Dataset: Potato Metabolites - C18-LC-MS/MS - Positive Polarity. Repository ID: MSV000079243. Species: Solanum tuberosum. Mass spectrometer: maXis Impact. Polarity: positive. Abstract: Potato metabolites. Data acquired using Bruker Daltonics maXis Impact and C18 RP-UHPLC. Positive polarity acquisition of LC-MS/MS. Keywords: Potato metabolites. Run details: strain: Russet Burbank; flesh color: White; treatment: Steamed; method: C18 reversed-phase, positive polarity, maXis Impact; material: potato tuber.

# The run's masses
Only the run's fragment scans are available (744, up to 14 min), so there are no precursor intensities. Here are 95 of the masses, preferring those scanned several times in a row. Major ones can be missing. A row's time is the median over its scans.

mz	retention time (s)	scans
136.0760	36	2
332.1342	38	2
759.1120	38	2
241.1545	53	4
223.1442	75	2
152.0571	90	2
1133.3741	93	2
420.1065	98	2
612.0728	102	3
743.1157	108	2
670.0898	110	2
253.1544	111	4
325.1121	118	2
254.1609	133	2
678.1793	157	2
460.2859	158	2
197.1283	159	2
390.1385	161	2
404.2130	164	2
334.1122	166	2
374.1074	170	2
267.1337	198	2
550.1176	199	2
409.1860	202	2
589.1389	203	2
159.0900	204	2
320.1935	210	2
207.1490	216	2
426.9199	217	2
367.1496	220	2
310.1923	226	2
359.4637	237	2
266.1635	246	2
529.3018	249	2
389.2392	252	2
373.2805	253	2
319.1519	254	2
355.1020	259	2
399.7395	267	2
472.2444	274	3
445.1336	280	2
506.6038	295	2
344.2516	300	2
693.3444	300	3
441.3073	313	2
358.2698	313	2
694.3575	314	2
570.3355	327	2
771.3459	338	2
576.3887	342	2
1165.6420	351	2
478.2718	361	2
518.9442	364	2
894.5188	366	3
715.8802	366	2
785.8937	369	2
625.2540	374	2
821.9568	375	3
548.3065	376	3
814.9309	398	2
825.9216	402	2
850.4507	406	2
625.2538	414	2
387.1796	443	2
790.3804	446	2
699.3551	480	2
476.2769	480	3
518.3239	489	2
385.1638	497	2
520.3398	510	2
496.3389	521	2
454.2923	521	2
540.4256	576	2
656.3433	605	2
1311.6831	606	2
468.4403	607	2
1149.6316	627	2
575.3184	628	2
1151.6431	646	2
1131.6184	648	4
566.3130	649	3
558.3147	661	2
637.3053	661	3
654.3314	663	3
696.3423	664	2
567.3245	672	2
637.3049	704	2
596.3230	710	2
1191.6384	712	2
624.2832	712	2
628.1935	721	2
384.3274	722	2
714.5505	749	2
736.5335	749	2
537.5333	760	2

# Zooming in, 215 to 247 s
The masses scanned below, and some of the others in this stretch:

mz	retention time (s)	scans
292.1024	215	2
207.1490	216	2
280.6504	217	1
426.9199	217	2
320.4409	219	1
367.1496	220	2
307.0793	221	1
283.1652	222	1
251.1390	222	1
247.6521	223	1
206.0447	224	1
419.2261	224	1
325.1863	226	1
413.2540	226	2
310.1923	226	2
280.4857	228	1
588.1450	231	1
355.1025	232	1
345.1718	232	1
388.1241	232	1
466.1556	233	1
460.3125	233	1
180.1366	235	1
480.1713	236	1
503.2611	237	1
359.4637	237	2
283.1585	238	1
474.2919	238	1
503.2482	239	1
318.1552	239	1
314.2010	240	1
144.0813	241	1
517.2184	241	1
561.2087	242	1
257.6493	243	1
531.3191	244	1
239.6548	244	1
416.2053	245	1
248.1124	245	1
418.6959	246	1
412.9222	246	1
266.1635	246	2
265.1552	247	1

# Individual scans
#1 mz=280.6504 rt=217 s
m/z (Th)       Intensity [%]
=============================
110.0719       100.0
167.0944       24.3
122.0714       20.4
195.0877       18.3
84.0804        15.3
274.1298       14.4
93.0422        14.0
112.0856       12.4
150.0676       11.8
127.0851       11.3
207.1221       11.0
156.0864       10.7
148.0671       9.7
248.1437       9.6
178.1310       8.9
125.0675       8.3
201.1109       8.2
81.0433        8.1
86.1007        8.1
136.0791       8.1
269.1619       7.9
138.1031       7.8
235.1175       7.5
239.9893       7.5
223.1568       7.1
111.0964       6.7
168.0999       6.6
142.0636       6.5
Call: Unknown.

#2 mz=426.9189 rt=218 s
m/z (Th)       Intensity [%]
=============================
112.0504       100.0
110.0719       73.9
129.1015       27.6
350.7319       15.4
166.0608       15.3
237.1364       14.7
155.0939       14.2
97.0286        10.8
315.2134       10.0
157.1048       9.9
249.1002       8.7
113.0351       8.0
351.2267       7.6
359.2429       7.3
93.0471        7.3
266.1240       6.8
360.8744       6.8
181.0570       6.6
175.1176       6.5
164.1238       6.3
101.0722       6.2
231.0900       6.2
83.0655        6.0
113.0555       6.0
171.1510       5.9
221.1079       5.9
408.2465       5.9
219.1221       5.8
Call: Low-mass fragments fit 97.0286 C5H5O2+.

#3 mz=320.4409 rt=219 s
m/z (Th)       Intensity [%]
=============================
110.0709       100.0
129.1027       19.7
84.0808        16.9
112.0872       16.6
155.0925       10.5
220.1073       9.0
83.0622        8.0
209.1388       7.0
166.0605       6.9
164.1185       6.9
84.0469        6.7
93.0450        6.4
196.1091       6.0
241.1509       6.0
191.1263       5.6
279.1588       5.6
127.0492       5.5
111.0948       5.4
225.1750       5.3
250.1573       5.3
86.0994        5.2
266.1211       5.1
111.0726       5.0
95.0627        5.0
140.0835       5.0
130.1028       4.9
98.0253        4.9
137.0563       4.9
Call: Low-mass fragments fit 110.0709 C5H8N3+, 93.0450 C5H5N2+, 84.0808 C5H10N+.

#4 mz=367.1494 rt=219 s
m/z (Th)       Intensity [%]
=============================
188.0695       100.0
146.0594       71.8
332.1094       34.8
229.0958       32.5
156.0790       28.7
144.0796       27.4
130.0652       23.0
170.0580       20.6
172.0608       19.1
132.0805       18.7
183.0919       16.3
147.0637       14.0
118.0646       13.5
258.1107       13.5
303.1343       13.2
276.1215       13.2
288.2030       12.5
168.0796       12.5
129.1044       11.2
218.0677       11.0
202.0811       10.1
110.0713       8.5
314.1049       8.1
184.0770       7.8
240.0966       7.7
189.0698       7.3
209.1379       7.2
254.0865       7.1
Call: Precursor loses CH2O2 + H2O to 303.1343. Assigned product ions: 188.0695 C11H10NO2+, 146.0594 C9H8NO+. [M+H]+ of C17H22N2O7; best candidate, uncertain: 1-beta-D-Glucopyranosyl-L-tryptophan, NC(Cc1cn(C2OC(CO)C(O)C(O)C2O)c2ccccc12)C(=O)O.
Structure candidates for C17H22N2O7 [M+H]+, most likely first: 1-beta-D-Glucopyranosyl-L-tryptophan, NC(Cc1cn(C2OC(CO)C(O)C(O)C2O)c2ccccc12)C(=O)O (69%); Tryptophan 2-C-mannoside, NC(Cc1c(C2OC(CO)C(O)C(O)C2O)[nH]c2ccccc12)C(=O)O (9%); not listed (22%)

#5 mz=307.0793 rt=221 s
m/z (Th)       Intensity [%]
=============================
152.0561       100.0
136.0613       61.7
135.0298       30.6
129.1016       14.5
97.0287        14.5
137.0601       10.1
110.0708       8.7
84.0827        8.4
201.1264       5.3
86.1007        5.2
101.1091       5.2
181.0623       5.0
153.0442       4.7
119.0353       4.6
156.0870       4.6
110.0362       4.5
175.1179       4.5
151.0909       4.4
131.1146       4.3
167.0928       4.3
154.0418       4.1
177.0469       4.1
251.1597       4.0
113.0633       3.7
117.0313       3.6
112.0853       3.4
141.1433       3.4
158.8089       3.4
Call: Low-mass fragments fit 110.0708 C5H8N3+, 97.0287 C5H5O2+. Candidate ion formulas, none certain: C11H11N6O5+ 0.11.

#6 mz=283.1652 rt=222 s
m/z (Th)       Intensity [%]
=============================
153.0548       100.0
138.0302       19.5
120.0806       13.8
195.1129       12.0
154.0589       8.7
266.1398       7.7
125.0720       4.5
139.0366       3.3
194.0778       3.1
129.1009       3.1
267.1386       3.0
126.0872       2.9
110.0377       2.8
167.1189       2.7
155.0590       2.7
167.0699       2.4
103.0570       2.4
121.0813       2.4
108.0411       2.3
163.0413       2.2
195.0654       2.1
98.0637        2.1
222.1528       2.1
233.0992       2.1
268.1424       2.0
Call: Assigned product ions: 266.1398 C14H20NO4+, 195.1129 C10H15N2O2+, 153.0548 C8H9O3+, 120.0806 C8H10N+. C14H23N2O4+; most likely C14H22N2O4 as [M+H]+. No structure assigned.
Structure candidates for C14H22N2O4 [M+H]+, most likely first: COc1c(O)ccc(CCC(=O)NCCCCN)c1O (in silico) (14%); not listed (86%)

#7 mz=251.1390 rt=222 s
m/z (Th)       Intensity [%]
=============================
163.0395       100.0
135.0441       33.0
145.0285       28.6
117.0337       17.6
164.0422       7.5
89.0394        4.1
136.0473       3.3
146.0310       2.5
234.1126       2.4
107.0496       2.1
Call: Fragments: 163.0395 C9H7O3+, 135.0441 C8H7O2+, 117.0337 C8H5O+. [M+H]+ of C13H18N2O3, probably Caffeoyl putrescin, NCCCCNC(=O)C=Cc1ccc(O)c(O)c1.
Structure candidates for C13H18N2O3 [M+H]+, most likely first: Caffeoyl putrescin, NCCCCNC(=O)C=Cc1ccc(O)c(O)c1 (88%); not listed (12%)

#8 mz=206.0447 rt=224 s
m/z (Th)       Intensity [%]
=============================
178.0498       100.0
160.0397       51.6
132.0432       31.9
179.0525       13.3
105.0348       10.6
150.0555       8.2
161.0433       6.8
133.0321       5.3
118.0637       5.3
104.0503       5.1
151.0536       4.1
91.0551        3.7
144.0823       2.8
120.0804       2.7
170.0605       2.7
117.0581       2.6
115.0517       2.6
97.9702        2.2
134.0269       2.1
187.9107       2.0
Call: Precursor loses CO to 178.0498, CH2O2 to 160.0397, C2H2O3 to 132.0432. [M+H]+ of C10H7NO4, probably xanthurenic acid, O=C(O)c1cc(O)c2cccc(O)c2n1. This scan alone may not settle the call.
Structure candidates for C10H7NO4 [M+H]+, most likely first: xanthurenic acid, O=C(O)c1cc(O)c2cccc(O)c2n1 (70%); not listed (30%)

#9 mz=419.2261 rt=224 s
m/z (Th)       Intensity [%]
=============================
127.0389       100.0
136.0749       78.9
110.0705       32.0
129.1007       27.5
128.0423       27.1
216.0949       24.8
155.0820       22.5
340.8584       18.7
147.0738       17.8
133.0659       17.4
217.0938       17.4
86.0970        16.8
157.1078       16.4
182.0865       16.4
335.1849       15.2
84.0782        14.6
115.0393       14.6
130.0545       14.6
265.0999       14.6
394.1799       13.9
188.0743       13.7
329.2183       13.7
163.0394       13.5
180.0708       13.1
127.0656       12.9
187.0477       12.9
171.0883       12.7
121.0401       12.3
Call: Low-mass fragments fit 157.1078 C6H13N4O+, 115.0393 C5H7O3+, 110.0705 C5H8N3+, 86.0970 C5H12N+.

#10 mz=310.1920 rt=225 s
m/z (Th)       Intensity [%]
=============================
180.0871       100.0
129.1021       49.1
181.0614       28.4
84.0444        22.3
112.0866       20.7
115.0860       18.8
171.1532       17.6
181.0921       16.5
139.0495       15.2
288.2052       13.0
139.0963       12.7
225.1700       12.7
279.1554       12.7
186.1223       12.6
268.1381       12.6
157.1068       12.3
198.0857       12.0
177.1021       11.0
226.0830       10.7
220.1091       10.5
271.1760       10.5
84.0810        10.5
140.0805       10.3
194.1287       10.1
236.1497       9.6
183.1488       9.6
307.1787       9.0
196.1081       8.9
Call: Low-mass fragments fit 115.0860 C5H11N2O+, 112.0866 C5H10N3+, 84.0810 C5H10N+, 84.0444 C4H6NO+.

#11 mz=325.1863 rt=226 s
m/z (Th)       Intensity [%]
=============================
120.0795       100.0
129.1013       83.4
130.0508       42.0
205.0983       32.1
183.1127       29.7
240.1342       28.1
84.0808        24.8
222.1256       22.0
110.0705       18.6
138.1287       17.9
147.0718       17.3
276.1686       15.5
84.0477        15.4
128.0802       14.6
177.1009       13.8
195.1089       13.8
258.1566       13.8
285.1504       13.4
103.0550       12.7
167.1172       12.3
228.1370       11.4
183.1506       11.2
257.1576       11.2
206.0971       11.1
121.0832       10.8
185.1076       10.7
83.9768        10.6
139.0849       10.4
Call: Low-mass fragments fit 110.0705 C5H8N3+, 103.0550 C8H7+, 84.0808 C5H10N+.

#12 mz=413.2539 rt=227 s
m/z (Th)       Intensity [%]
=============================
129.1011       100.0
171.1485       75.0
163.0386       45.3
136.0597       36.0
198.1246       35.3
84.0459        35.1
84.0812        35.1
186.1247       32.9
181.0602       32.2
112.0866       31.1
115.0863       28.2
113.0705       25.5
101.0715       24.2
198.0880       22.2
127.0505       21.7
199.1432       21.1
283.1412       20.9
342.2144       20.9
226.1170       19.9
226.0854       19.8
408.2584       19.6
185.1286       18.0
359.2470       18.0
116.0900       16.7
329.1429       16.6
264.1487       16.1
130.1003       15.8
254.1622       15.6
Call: Low-mass fragments fit 115.0863 C5H11N2O+, 113.0705 C5H9N2O+, 112.0866 C5H10N3+, 101.0715 C4H9N2O+, 84.0812 C5H10N+.

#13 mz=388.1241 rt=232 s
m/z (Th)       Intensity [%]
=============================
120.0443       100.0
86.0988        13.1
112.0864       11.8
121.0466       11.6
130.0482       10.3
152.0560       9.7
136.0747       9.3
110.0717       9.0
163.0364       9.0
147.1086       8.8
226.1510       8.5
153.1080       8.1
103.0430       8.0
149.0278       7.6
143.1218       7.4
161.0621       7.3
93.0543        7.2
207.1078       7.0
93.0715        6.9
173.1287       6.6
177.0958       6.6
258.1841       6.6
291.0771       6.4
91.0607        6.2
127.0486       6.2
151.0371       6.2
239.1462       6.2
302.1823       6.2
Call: Low-mass fragments fit 112.0864 C5H10N3+, 93.0543 C3H9O3+.

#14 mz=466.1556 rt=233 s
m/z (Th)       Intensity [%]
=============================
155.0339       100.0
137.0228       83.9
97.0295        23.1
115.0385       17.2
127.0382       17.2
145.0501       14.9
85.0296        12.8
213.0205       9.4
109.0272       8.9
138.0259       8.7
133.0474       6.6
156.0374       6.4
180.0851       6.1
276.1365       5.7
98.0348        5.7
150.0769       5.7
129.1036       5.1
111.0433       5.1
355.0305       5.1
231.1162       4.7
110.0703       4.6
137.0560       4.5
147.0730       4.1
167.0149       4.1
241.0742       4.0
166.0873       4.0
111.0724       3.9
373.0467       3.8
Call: C18H28NO13+; most likely C18H24O13 as [M+NH4]+. No structure assigned.

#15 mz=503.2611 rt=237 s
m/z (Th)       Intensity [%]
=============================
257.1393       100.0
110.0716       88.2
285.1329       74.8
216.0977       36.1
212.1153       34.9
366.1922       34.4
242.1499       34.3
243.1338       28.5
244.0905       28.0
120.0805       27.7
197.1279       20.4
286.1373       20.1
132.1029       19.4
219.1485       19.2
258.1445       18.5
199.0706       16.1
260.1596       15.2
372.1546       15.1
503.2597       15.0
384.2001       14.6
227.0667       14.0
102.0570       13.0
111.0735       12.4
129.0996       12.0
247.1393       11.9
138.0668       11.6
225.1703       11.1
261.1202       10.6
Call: Fragment formulas: 242.1499 C11H20N3O3+, 216.0977 C8H14N3O4+, 120.0805 C8H10N+, 110.0716 C5H8N3+. Ion formula probably C24H35N6O6+.

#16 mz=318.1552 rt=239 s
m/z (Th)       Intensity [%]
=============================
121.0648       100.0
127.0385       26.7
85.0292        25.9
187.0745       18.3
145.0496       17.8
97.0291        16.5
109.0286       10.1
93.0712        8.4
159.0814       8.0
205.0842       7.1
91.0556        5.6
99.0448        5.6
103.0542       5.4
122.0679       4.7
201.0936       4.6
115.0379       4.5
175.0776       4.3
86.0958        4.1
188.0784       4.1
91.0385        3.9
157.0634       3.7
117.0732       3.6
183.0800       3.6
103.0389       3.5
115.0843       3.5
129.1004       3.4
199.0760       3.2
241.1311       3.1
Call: Assigned ions: 187.0745 C12H11O2+, 127.0385 C6H7O3+, 121.0648 C8H9O+, 85.0292 C4H5O2+. Formula C14H20O7, ion [M+NH4]+. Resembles Salidroside (c1cc(CCOC2OC(CO)C(O)C(O)C2O)ccc1O) but not peak for peak; possibly an isomer. Could also be 2-[4-(2-hydroxyethyl)phenoxy]-6-(hydroxymethyl)oxane-3,4,5-triol (OCCc1ccc(OC2OC(CO)C(O)C(O)C2O)cc1).

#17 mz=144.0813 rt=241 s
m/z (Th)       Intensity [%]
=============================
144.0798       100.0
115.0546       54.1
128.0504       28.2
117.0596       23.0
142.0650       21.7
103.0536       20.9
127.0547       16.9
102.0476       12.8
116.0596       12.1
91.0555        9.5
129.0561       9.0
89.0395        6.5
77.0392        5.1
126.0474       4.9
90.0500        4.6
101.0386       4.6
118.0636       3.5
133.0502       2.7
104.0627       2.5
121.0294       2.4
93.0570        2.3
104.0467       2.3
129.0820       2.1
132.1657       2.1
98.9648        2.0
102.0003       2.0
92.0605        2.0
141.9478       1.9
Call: Fragments: 128.0504 C9H6N+, 127.0547 C10H7+, 115.0546 C9H7+, 103.0536 C8H7+, 101.0386 C8H5+, 77.0392 C6H5+. The ion is C10H10N+. Class: Indoles and derivatives.

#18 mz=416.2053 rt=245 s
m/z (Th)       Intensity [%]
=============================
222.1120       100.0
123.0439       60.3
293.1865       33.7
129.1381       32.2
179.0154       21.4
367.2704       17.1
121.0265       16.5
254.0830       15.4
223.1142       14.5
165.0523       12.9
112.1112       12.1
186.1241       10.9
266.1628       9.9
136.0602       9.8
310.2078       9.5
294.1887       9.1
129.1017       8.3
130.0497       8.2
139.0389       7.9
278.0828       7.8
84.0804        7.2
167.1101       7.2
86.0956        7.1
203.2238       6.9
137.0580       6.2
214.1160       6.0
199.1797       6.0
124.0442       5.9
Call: Low-mass fragments fit 130.0497 C5H8NO3+, 129.1381 C7H17N2+, 112.1112 C7H14N+, 86.0956 C5H12N+, 84.0804 C5H10N+.

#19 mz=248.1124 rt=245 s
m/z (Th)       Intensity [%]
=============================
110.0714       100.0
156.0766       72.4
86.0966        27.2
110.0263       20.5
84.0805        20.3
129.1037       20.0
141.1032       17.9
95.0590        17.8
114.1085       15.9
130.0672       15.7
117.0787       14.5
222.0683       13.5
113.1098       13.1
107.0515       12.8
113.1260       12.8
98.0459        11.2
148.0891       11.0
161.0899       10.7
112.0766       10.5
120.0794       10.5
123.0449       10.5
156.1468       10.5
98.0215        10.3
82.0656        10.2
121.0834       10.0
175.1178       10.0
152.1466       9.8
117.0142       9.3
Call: Low-mass fragments fit 86.0966 C5H12N+, 84.0805 C5H10N+, 82.0656 C5H8N+.

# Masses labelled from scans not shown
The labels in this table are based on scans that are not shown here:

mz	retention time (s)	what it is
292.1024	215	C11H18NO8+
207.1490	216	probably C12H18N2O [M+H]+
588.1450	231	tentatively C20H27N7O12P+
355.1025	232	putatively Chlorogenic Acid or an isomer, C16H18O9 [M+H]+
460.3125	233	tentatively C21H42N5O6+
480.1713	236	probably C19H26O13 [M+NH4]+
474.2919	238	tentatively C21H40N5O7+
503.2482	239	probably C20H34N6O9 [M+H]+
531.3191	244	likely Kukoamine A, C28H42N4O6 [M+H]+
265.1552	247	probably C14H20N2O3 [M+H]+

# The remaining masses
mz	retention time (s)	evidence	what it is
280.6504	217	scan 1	unknown
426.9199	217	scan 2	unknown
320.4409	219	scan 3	unknown
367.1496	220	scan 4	tentatively 1-beta-D-Glucopyranosyl-L-tryptophan, C17H22N2O7 [M+H]+
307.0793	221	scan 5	unknown
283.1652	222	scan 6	probably C14H22N2O4 [M+H]+
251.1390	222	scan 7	likely Caffeoyl putrescin, C13H18N2O3 [M+H]+
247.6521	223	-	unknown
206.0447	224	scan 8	likely xanthurenic acid, C10H7NO4 [M+H]+
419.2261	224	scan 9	unknown
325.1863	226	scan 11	unknown
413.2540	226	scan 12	unknown
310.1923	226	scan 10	unknown
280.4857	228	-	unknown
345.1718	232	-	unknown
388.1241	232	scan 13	unknown
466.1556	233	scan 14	probably C18H24O13 [M+NH4]+
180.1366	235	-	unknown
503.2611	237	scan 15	tentatively C24H35N6O6+
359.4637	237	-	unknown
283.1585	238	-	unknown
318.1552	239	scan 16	tentatively Salidroside or an isomer, C14H20O7 [M+NH4]+
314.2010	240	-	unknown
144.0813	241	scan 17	C10H10N+
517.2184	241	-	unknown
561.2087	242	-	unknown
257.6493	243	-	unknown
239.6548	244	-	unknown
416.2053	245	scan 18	unknown
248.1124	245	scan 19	unknown
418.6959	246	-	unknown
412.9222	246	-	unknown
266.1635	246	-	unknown